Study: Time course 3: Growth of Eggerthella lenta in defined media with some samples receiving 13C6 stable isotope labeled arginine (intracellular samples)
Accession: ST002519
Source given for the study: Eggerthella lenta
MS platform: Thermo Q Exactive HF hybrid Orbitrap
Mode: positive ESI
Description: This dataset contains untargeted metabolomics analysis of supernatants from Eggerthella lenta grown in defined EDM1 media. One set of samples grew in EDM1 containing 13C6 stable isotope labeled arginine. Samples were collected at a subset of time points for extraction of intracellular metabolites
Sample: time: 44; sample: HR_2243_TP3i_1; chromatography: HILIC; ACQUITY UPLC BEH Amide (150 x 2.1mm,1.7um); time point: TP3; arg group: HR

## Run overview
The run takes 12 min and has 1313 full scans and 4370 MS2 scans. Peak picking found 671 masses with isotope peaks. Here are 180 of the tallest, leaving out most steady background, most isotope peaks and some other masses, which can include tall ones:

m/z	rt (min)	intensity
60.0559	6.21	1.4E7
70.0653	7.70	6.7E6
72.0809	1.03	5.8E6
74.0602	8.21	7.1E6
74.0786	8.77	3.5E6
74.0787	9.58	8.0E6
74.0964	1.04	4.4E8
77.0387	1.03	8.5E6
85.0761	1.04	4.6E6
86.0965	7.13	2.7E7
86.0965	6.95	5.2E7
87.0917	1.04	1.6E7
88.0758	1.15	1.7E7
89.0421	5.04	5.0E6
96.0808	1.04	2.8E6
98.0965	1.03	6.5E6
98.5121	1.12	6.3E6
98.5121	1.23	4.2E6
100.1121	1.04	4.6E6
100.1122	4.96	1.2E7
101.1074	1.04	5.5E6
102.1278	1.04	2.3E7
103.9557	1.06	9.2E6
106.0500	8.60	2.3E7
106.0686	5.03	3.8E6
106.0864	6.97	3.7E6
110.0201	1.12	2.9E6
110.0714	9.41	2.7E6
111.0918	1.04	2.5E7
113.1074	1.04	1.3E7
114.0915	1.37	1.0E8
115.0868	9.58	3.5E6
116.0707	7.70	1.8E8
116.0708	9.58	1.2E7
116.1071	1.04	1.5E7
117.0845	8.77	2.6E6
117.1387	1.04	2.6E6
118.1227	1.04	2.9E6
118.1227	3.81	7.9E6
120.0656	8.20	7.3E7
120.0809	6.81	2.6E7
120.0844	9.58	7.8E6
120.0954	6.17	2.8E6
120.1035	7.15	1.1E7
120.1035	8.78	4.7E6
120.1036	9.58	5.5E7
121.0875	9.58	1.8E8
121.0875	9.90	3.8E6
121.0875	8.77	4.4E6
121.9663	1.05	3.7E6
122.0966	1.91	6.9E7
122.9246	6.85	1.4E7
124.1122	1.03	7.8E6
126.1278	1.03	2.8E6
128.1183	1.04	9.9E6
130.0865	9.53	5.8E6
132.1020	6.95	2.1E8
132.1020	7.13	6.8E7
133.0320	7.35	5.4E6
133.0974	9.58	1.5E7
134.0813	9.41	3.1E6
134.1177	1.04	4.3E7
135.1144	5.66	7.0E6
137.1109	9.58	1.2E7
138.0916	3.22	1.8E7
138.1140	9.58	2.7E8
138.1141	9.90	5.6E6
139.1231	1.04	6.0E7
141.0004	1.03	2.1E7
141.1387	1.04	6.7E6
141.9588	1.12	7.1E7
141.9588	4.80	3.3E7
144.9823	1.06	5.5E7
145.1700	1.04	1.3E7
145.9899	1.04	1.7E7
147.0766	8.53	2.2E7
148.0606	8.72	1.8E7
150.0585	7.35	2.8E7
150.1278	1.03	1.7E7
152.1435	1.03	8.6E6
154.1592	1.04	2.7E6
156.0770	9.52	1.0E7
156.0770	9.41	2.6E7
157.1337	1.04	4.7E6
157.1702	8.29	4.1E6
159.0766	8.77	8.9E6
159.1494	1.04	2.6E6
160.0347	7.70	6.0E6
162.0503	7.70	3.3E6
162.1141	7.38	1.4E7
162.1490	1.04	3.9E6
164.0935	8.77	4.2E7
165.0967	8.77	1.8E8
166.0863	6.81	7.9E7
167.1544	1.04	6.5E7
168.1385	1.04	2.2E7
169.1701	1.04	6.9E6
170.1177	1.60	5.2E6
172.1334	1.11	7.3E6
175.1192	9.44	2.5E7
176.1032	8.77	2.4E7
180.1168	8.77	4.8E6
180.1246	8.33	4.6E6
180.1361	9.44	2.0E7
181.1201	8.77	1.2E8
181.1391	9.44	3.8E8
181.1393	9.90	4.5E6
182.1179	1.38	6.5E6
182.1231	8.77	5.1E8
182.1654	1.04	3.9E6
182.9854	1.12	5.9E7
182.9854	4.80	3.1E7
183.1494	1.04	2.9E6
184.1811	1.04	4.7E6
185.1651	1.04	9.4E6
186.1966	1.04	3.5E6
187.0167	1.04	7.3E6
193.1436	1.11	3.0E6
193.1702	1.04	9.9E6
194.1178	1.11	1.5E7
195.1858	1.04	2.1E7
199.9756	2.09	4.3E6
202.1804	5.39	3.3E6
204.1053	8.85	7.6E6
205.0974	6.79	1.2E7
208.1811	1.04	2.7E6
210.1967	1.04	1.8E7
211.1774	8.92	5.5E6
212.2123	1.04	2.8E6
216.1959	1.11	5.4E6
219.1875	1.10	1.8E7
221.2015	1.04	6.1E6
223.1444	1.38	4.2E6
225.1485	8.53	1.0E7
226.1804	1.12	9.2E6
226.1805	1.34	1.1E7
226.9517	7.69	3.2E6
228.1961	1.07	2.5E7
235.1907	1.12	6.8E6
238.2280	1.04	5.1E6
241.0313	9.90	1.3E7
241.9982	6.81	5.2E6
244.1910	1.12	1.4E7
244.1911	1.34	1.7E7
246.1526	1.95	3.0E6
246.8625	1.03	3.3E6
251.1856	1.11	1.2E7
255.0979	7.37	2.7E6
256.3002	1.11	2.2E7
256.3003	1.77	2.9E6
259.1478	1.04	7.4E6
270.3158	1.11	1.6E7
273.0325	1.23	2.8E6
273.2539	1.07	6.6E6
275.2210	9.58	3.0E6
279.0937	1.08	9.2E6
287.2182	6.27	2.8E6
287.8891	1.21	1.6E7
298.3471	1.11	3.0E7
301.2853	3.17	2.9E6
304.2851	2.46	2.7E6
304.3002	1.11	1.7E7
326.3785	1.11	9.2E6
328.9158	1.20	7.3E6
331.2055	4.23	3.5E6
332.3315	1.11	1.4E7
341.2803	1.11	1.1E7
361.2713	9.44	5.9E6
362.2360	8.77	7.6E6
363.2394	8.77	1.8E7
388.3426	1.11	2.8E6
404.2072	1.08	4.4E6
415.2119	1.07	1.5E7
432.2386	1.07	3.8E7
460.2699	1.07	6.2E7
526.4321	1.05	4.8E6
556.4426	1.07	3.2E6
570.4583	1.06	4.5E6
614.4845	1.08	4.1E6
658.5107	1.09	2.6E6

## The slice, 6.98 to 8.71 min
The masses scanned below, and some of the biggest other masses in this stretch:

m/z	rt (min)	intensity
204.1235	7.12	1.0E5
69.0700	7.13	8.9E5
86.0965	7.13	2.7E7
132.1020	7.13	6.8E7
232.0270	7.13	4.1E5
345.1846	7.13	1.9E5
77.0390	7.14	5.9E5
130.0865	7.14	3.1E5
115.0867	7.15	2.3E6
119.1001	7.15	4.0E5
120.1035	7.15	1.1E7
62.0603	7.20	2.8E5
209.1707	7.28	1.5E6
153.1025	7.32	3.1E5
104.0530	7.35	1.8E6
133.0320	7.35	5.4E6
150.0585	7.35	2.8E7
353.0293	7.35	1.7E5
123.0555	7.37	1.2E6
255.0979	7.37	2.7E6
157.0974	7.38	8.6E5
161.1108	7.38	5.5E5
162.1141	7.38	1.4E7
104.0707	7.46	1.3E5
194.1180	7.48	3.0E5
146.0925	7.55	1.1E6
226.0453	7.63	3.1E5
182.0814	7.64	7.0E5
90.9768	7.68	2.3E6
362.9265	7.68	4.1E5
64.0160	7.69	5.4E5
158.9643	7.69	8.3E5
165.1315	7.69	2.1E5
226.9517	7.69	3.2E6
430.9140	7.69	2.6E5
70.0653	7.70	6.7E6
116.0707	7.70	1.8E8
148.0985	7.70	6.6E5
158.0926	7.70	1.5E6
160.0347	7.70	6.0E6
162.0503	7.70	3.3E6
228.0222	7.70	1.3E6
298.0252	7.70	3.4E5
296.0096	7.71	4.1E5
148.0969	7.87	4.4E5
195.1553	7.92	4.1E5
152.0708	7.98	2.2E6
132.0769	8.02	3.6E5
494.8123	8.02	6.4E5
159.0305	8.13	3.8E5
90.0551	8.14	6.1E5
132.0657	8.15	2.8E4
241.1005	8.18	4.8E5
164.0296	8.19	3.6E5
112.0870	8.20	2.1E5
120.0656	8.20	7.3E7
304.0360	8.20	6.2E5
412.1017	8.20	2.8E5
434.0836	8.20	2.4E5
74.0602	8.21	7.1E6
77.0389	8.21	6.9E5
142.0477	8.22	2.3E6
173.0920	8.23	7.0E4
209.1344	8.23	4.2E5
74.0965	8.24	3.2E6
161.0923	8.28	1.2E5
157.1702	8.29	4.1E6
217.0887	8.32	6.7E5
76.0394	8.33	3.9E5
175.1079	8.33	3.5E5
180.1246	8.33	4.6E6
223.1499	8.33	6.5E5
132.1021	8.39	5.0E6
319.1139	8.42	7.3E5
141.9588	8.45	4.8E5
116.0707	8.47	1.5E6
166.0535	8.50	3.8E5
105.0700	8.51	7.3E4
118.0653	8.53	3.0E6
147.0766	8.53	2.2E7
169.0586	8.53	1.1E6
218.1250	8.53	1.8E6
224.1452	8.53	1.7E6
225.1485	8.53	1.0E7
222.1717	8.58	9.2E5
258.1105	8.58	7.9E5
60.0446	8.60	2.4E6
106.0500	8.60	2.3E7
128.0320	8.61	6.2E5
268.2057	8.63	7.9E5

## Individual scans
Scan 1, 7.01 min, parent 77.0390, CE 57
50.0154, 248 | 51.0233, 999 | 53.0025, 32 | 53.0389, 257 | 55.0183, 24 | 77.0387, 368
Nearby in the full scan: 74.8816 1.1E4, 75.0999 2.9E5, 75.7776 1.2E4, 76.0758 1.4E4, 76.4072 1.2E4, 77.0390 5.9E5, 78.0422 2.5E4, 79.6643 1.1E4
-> Best ion formula, uncertain: C6H5+. May be an in-source fragment. (p = 0.67).
Peaks: 50.0154 C4H2+•; 51.0233 C4H3+ loss of C2H2; 77.0387 C6H5+ precursor

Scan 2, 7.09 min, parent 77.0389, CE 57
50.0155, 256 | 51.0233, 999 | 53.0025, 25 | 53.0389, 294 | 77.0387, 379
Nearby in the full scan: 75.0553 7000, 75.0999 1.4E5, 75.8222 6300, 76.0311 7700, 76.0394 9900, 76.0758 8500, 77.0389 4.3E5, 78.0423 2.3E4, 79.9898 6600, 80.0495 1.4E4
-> Composition C6H5+; not identified further. May be an in-source fragment. (p = 0.91).
Peaks: 50.0155 C4H2+•; 51.0233 C4H3+ loss of C2H2; 77.0387 C6H5+ precursor

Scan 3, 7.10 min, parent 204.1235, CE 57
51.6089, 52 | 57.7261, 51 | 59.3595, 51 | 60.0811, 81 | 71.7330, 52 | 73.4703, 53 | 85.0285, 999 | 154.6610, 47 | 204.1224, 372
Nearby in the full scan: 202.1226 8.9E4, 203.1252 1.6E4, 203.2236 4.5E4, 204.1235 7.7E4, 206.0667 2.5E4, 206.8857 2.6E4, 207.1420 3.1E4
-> Composition C9H18NO4+; not identified further. (p = 1.00).
Peaks: 60.0811 C3H10N+; 85.0285 C4H5O2+; 204.1224 C9H18NO4+ precursor

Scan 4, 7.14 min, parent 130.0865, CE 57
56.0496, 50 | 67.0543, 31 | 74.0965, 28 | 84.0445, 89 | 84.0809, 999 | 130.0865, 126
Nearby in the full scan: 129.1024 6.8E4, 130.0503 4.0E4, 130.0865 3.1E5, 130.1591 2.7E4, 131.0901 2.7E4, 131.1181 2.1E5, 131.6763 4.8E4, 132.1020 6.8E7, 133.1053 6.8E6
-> [M+H]+, C6H11NO2, O=C(O)C1CCCCN1, Pipecolic acid [level 2] The isomer cycloleucine (NC1(C(=O)O)CCCC1) fits about as well.
Peaks: 56.0496 C3H6N+ loss of C3H6O2; 74.0965 C4H12N+ loss of C2O2; 84.0445 C4H6NO+ loss of C2H6O; 84.0809 C5H10N+ loss of CH2O2; 130.0865 C6H12NO2+ precursor

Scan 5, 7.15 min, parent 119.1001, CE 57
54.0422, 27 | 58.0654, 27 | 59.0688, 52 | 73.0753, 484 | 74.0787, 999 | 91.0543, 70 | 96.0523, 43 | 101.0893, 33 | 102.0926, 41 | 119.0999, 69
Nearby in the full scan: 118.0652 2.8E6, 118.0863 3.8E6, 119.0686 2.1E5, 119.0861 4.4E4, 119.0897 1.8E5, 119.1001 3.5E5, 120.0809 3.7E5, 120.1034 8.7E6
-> Losses from the precursor: CH3NO to 74.0787. No confident formula. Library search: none. The spectrum may be mixed.

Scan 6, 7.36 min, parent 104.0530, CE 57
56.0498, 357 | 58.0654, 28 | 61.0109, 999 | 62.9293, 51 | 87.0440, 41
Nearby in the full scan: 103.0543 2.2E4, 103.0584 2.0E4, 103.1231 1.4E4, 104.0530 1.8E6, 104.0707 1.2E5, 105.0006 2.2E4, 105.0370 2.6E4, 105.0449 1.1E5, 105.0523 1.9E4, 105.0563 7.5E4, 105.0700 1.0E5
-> Composition C4H10NS+; not identified further. May be an in-source fragment. (p = 1.00).
Peaks: 56.0498 C3H6N+ loss of CH4S; 61.0109 C2H5S+ loss of C2H5N

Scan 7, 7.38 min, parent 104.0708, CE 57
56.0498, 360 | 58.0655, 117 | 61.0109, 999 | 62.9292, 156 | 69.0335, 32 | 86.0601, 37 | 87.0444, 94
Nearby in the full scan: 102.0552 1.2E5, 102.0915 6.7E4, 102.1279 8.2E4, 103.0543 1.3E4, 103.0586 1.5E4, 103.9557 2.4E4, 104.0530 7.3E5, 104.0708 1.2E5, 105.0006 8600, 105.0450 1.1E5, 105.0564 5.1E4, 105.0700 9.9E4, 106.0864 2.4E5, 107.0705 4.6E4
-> Likely formula C4H9NO2 ([M+H]+, ion C4H10NO2+). Some main peaks are unassigned, so the spectrum may be mixed. The spectrum may be mixed.

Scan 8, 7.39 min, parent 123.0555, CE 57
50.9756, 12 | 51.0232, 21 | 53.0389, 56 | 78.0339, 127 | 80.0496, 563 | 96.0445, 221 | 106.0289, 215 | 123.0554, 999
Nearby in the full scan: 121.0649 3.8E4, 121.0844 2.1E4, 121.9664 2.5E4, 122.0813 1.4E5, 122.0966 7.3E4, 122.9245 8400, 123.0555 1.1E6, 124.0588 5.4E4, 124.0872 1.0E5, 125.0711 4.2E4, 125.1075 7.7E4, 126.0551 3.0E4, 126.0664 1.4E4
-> Composition C6H7N2O+; not identified further. (p = 1.00). Likely class: Pyridines and derivatives.
Peaks: 53.0389 C4H5+ loss of C2H2N2O; 78.0339 C5H4N+ loss of CH3NO; 80.0496 C5H6N+ loss of HNCO; 96.0445 C5H6NO+ loss of HCN; 106.0289 C6H4NO+ loss of NH3; 123.0554 C6H7N2O+ precursor

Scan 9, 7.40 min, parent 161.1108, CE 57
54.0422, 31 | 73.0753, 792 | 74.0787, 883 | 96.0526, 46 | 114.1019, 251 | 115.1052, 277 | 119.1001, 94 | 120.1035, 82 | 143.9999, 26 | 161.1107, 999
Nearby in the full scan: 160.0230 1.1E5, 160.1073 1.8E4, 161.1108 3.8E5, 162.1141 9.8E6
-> Losses from the precursor: C2H2O to 119.1001, CH2O2 to 115.1052. No confident formula. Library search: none.

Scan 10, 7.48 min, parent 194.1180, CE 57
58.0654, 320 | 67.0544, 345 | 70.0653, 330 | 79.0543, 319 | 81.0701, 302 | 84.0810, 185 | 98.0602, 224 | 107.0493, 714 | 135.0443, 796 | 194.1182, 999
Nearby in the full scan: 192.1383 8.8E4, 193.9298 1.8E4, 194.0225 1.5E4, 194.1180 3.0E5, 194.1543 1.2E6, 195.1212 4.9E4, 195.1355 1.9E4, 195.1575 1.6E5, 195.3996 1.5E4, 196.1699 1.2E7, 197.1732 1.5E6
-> Composition C11H16NO2+; not identified further. (p = 0.99).
Peaks: 58.0654 C3H8N+; 67.0544 C5H7+; 70.0653 C4H8N+; 79.0543 C6H7+; 81.0701 C6H9+; 84.0810 C5H10N+; 98.0602 C5H8NO+ loss of C6H8O; 107.0493 C7H7O+ loss of C4H9NO; 135.0443 C8H7O2+ loss of C3H9N; 194.1182 C11H16NO2+ precursor

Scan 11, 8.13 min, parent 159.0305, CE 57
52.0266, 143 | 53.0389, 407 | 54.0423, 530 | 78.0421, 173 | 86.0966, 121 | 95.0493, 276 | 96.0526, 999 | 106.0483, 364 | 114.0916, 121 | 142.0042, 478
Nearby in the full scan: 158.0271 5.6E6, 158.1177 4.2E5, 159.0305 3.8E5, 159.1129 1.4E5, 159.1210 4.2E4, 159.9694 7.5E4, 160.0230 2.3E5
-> Composition C6H8NO2S+; not identified further. The selected precursor is its M+1 isotope peak.

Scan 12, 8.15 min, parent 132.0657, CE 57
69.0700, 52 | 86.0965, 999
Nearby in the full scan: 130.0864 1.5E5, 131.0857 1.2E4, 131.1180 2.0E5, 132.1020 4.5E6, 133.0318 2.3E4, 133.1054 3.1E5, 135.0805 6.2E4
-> Composition C5H10NO3+; not identified further. A better scan would help confirm this. Some main peaks are unassigned, so the spectrum may be mixed. The spectrum may be mixed.

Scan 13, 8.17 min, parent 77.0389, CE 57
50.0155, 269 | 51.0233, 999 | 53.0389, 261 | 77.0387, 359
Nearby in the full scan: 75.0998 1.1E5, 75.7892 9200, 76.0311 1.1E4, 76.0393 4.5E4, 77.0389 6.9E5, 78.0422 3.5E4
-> Best ion formula, uncertain: C6H5+. May be an in-source fragment. (p = 0.67).
Peaks: 50.0155 C4H2+•; 51.0233 C4H3+ loss of C2H2; 77.0387 C6H5+ precursor

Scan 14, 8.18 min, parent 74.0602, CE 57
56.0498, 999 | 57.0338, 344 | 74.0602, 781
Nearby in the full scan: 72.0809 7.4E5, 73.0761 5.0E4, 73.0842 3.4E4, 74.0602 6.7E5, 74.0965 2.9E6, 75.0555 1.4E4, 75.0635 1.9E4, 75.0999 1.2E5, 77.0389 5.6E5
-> Likely formula C3H7NO ([M+H]+, ion C3H8NO+). (p = 0.92) The spectrum may be mixed.
Peaks: 56.0498 C3H6N+ loss of H2O; 57.0338 C3H5O+ loss of NH3; 74.0602 C3H8NO+ precursor
Possible structures for C3H7NO [M+H]+ (probability): Aminoacetone, CC(=O)CN: 0.32; something else: 0.68

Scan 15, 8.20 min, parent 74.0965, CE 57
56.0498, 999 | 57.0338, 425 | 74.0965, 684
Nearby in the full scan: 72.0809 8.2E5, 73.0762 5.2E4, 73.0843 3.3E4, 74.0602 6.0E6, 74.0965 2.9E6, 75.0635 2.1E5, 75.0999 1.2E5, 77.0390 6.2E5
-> Composition C4H12N+; not identified further. A better scan would help confirm this. Some main peaks are unassigned, so the spectrum may be mixed. The spectrum may be mixed.

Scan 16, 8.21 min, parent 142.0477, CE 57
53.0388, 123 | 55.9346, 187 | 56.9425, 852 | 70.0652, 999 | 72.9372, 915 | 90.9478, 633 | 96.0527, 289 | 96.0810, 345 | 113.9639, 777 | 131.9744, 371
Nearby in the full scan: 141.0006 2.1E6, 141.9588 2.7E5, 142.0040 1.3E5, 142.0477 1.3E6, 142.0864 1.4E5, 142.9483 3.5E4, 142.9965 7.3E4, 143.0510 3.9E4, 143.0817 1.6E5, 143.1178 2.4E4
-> Best ion formula, uncertain: C4H9NNaO3+. Some main peaks are unassigned, so the spectrum may be mixed.

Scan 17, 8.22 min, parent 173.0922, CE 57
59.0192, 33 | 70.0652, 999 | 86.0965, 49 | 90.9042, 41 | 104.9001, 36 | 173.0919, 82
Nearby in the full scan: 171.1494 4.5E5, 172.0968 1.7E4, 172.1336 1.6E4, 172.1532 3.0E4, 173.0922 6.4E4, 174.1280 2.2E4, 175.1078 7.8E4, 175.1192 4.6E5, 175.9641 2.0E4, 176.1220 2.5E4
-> Tentatively H-pro-gly-oh, O=C(O)CNC(=O)C1CCCN1 or a related isomer (C7H12N2O3, [M+H]+). (p = 0.62).
Peaks: 70.0652 C4H8N+; 86.0965 C5H12N+ loss of C2HNO3; 173.0919 C7H13N2O3+ precursor

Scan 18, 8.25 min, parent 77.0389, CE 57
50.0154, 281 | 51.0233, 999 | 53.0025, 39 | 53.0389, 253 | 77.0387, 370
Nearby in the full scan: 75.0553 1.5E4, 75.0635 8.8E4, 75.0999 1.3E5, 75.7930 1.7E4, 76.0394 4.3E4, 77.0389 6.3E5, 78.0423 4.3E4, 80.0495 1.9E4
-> Composition C6H5+; not identified further. May be an in-source fragment. (p = 0.91).
Peaks: 50.0154 C4H2+•; 51.0233 C4H3+ loss of C2H2; 77.0387 C6H5+ precursor

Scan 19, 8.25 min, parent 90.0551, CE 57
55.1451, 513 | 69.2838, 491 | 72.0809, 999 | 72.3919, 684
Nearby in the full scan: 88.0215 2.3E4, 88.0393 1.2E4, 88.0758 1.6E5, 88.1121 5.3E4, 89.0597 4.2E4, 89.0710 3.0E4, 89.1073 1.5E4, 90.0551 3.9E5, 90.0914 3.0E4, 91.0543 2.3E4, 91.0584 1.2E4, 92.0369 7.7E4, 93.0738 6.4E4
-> Composition C3H8NO2+; not identified further. A better scan would help confirm this. Some main peaks are unassigned, so the spectrum may be mixed.

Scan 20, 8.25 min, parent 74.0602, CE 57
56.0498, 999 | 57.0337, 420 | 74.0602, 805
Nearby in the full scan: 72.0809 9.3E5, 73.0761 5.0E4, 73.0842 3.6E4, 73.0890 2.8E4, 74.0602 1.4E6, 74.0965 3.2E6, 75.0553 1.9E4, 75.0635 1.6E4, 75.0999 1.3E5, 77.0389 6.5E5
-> Likely formula C3H7NO ([M+H]+, ion C3H8NO+). (p = 0.89) The spectrum may be mixed.
Peaks: 56.0498 C3H6N+ loss of H2O; 57.0337 C3H5O+ loss of NH3; 74.0602 C3H8NO+ precursor
Possible structures for C3H7NO [M+H]+ (probability): Aminoacetone, CC(=O)CN: 0.19; Propanamide, CCC(N)=O: 0.09; 2-aminoprop-2-en-1-ol, C=C(N)CO: 0.03; something else: 0.69

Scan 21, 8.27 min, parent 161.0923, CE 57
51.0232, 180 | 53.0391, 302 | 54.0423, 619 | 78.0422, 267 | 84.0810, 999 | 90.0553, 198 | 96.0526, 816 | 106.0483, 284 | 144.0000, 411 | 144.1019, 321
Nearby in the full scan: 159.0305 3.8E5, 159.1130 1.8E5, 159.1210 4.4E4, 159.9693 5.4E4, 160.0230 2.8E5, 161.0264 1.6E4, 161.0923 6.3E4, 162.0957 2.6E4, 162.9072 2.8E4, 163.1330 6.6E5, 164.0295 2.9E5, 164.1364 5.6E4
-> Fragments with one fitting formula: 90.0553 C3H8NO2+, 84.0810 C5H10N+, 53.0391 C4H5+, 51.0232 C4H3+. Possible markers: 84.0810 (lysine or pipecolate immonium). No confident formula. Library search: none.

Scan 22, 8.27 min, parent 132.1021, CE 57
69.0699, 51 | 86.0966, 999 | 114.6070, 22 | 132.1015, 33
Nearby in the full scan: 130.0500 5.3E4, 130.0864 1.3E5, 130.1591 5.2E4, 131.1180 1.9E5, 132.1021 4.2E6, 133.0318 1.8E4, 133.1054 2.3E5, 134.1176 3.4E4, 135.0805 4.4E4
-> Tentatively Isoleucine, CCC(C)C(N)C(=O)O or a related isomer (C6H13NO2, [M+H]+). (p = 0.53). Likely class: Carboxylic acids and derivatives.
Peaks: 69.0699 C5H9+ loss of CH5NO2; 86.0966 C5H12N+ loss of CH2O2; 132.1015 C6H14NO2+ precursor

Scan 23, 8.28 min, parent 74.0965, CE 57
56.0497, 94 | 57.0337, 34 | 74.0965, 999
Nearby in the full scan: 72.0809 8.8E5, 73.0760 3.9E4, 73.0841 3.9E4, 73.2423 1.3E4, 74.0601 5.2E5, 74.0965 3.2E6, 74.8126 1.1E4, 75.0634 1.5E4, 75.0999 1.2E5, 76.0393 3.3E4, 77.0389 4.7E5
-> Composition C4H12N+; not identified further.

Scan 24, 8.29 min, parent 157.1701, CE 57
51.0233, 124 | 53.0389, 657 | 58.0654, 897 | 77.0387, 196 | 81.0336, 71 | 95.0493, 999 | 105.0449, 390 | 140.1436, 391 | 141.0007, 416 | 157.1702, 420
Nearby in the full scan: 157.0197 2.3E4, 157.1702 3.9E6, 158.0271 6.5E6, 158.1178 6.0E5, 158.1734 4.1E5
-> Likely formula C9H20N2 ([M+H]+, ion C9H21N2+). (p = 0.77).
Peaks: 51.0233 C4H3+; 53.0389 C4H5+; 58.0654 C3H8N+ loss of C6H13N; 140.1436 C9H18N+ loss of NH3; 157.1702 C9H21N2+ precursor
Possible structures for C9H20N2 [M+H]+ (probability): N'-hex-5-enylpropane-1,3-diamine, C=CCCCCNCCCN: 0.15; 4-Amino-2,2,6,6-tetramethylpyridine, CC1(C)CC(N)CC(C)(C)N1: 0.05; N'-cyclohexylpropane-1,3-diamine, NCCCNC1CCCCC1: 0.04; something else: 0.76

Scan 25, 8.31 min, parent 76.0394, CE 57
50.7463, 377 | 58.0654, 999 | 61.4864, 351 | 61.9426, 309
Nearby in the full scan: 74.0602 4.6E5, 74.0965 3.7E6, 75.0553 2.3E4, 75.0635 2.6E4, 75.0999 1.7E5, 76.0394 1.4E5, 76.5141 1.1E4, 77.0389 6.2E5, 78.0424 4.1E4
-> Best ion formula, uncertain: C2H6NO2+. A better scan would help confirm this. Some main peaks are unassigned, so the spectrum may be mixed.

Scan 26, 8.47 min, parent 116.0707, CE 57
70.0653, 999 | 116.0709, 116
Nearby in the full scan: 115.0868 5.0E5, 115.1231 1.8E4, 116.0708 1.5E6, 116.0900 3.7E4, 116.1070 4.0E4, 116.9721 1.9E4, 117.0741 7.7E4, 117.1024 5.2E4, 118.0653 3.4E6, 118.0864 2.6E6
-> Composition C5H10NO2+; not identified further. A better scan would help confirm this. (p = 0.98).
Peaks: 70.0653 C4H8N+ loss of CH2O2; 116.0709 C5H10NO2+ precursor
Possible structures for C5H9NO2 [M+H]+ (probability): Proline, O=C(O)C1CCCN1: 0.29; something else: 0.71

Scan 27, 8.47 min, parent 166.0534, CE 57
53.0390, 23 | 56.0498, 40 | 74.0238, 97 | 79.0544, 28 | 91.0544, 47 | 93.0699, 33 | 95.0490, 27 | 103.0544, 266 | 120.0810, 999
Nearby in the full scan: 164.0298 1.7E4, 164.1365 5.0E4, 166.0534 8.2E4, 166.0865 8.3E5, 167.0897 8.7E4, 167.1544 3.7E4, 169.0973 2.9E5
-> Best ion formula, uncertain: C5H12NO3S+. Some main peaks are unassigned, so the spectrum may be mixed. The spectrum may be mixed.

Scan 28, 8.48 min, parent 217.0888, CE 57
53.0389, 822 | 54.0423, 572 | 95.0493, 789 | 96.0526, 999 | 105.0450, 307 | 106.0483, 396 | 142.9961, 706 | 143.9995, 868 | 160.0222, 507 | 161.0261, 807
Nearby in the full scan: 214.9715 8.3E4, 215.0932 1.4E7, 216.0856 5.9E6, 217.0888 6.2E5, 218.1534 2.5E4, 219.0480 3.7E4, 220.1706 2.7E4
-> Likely magnesium adduct ion: MgC4H16N3O4Na+. (p = 0.55)

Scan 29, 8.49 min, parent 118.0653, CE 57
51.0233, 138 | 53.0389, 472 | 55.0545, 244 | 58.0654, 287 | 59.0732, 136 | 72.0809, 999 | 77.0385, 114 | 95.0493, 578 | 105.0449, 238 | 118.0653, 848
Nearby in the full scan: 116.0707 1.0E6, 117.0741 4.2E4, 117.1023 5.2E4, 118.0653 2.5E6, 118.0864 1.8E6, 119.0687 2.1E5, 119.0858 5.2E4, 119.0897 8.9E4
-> Composition C8H8N+; not identified further.

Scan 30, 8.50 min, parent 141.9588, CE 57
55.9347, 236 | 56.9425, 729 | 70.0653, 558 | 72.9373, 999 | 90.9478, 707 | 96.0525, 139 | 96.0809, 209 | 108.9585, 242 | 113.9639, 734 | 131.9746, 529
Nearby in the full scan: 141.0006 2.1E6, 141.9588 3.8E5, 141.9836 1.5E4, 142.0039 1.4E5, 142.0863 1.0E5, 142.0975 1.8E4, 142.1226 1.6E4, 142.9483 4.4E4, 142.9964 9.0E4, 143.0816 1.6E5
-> Reads as inorganic or metal-containing ion. (p = 0.80)

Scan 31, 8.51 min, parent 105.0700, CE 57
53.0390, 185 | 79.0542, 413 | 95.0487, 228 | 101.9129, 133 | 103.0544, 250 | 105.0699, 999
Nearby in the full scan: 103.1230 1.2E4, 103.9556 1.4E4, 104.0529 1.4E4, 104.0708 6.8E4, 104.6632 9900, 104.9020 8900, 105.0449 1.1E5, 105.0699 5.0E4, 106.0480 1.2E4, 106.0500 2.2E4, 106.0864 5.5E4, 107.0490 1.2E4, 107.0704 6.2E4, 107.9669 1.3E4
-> Composition C8H9+; not identified further. The spectrum may be mixed.

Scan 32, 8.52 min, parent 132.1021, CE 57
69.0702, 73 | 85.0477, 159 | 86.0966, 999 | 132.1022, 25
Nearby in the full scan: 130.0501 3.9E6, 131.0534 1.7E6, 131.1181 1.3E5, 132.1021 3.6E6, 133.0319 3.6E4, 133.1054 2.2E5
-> Likely formula C6H13NO2 ([M+H]+, ion C6H14NO2+). (p = 0.89). Likely class: Carboxylic acids and derivatives.
Peaks: 69.0702 C5H9+ loss of CH5NO2; 86.0966 C5H12N+ loss of CH2O2; 132.1022 C6H14NO2+ precursor

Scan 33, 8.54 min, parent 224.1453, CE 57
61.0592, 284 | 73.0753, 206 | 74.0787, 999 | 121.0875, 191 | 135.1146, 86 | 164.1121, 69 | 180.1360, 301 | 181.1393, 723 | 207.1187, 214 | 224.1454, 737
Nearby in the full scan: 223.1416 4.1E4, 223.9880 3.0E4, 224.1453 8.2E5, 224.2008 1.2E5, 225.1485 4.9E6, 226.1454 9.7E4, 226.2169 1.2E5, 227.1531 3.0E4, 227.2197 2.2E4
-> Losses from the precursor: NH3 to 207.1187, HNCO to 181.1393. No confident formula. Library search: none.

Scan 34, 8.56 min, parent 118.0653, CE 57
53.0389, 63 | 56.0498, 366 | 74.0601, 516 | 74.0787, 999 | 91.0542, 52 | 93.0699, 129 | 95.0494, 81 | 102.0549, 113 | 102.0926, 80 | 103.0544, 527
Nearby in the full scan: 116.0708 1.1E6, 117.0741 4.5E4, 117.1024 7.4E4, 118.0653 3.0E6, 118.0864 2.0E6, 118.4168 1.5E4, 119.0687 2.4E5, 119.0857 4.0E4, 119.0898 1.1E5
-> Composition C8H8N+; not identified further. A better scan would help confirm this.

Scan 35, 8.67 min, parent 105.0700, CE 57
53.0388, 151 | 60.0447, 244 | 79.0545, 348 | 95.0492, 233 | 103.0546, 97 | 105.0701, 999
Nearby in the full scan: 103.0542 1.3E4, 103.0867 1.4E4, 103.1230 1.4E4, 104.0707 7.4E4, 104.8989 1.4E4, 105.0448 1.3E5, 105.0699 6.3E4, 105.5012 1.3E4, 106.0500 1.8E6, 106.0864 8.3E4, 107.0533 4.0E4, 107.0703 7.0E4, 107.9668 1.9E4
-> Composition C8H9+; not identified further. The spectrum may be mixed.

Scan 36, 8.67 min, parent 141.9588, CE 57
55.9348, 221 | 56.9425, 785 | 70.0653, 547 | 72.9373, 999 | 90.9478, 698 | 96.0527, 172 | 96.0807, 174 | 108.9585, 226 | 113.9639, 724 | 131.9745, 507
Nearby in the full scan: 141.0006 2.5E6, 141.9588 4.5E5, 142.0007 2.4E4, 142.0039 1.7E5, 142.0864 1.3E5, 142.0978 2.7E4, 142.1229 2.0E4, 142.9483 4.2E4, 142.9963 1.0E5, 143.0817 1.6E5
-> Reads as inorganic or metal-containing ion. (p = 0.80)

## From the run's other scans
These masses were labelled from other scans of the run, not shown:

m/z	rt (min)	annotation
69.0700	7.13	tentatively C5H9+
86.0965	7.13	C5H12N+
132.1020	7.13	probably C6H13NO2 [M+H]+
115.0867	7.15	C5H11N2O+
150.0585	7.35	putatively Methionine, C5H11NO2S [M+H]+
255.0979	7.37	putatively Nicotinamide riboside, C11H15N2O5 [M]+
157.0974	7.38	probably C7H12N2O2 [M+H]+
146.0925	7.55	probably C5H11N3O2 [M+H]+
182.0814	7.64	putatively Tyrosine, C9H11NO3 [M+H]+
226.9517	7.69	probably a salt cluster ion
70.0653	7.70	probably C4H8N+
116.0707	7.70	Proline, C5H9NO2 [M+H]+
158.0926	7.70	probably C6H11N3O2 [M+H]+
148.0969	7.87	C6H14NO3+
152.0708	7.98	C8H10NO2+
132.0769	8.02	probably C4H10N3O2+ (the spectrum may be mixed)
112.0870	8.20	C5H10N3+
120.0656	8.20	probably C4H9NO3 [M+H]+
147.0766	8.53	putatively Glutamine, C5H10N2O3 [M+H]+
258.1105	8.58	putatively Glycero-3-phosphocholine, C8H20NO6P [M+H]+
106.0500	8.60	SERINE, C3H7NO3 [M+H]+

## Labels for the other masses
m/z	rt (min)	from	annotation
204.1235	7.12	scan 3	C9H18NO4+
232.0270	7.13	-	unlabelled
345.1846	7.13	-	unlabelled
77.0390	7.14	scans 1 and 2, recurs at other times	tentatively C6H5+ (perhaps background, or a peak's tail)
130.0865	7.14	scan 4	putatively Pipecolic acid or an isomer, C6H11NO2 [M+H]+
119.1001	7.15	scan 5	unlabelled
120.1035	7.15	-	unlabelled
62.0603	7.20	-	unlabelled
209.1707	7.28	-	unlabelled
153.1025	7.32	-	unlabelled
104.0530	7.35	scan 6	C4H10NS+
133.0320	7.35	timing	probably [M+H-NH3]+ of the molecule that gives 150.0585 (putatively Methionine)
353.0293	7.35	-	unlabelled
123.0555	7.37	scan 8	C6H7N2O+
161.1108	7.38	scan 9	unlabelled
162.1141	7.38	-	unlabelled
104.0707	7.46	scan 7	probably C4H9NO2 [M+H]+ (the spectrum may be mixed)
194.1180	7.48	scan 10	C11H16NO2+
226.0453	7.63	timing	probably [M+2Na-H]+ of the molecule that gives 182.0814 (putatively Tyrosine)
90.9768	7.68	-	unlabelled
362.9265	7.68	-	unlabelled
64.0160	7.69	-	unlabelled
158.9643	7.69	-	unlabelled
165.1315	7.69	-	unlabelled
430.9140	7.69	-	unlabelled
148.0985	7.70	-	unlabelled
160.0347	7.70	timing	probably [M+2Na-H]+ of the molecule that gives 116.0707 (Proline)
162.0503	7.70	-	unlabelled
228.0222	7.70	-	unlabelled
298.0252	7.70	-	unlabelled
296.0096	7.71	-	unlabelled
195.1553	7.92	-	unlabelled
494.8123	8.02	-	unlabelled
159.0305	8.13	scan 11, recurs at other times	perhaps an isotope peak of C6H8NO2S+ (perhaps background, or a peak's tail)
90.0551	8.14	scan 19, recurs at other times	probably C3H8NO2+ (the spectrum may be mixed) (perhaps background, or a peak's tail)
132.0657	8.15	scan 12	probably C5H10NO3+ (the spectrum may be mixed)
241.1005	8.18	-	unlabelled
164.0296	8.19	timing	probably [M+2Na-H]+ of the molecule that gives 120.0656 (C4H9NO3)
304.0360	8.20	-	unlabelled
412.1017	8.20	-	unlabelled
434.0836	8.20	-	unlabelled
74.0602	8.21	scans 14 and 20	probably C3H7NO [M+H]+ (the spectrum may be mixed)
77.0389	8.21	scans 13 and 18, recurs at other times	tentatively C6H5+ (perhaps background, or a peak's tail)
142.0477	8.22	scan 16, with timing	probably [M+Na]+ of the molecule that gives 120.0656 (C4H9NO3)
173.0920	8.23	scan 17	tentatively H-pro-gly-oh or an isomer, C7H12N2O3 [M+H]+
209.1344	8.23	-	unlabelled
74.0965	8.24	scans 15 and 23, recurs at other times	probably C4H12N+ (the spectrum may be mixed) (perhaps background, or a peak's tail)
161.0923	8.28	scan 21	unlabelled
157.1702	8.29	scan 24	probably C9H20N2 [M+H]+
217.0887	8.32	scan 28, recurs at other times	probably a magnesium adduct ion (perhaps background, or a peak's tail)
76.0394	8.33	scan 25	tentatively C2H6NO2+ (the spectrum may be mixed)
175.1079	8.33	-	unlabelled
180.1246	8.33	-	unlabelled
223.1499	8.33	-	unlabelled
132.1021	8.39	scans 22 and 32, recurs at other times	tentatively Isoleucine or an isomer, C6H13NO2 [M+H]+ (perhaps background, or a peak's tail)
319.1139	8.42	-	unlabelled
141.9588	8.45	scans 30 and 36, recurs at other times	probably an inorganic or metal-containing ion (perhaps background, or a peak's tail)
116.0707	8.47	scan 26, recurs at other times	probably C5H10NO2+ (perhaps background, or a peak's tail)
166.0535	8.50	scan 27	tentatively C5H12NO3S+ (the spectrum may be mixed)
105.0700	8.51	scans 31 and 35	probably C8H9+ (the spectrum may be mixed)
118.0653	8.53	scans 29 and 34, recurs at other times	probably C8H8N+ (perhaps background, or a peak's tail)
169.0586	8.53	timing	probably [M+Na]+ of the molecule that gives 147.0766 (putatively Glutamine)
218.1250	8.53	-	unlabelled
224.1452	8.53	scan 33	unlabelled
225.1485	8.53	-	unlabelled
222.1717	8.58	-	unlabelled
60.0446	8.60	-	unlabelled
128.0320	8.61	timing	probably [M+Na]+ of the molecule that gives 106.0500 (SERINE)
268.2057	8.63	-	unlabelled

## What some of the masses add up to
- At 7.35 min, 2 masses probably come from one molecule, putatively Methionine (C5H11NO2S): 150.0585 [M+H]+ and 133.0320 [M+H-NH3]+.
- At 7.64 min, 2 masses probably come from one molecule, putatively Tyrosine (C9H11NO3): 182.0814 [M+H]+ and 226.0453 [M+2Na-H]+.
- At 7.70 min, 2 masses probably come from one molecule, Proline (C5H9NO2): 116.0707 [M+H]+ and 160.0347 [M+2Na-H]+.
- At 8.20 min, 3 masses probably come from one molecule, C4H9NO3: 120.0656 [M+H]+, 142.0477 [M+Na]+ and 164.0296 [M+2Na-H]+.
- At 8.53 min, 2 masses probably come from one molecule, putatively Glutamine (C5H10N2O3): 147.0766 [M+H]+ and 169.0586 [M+Na]+.
- At 8.60 min, 2 masses probably come from one molecule, SERINE (C3H7NO3): 106.0500 [M+H]+ and 128.0320 [M+Na]+.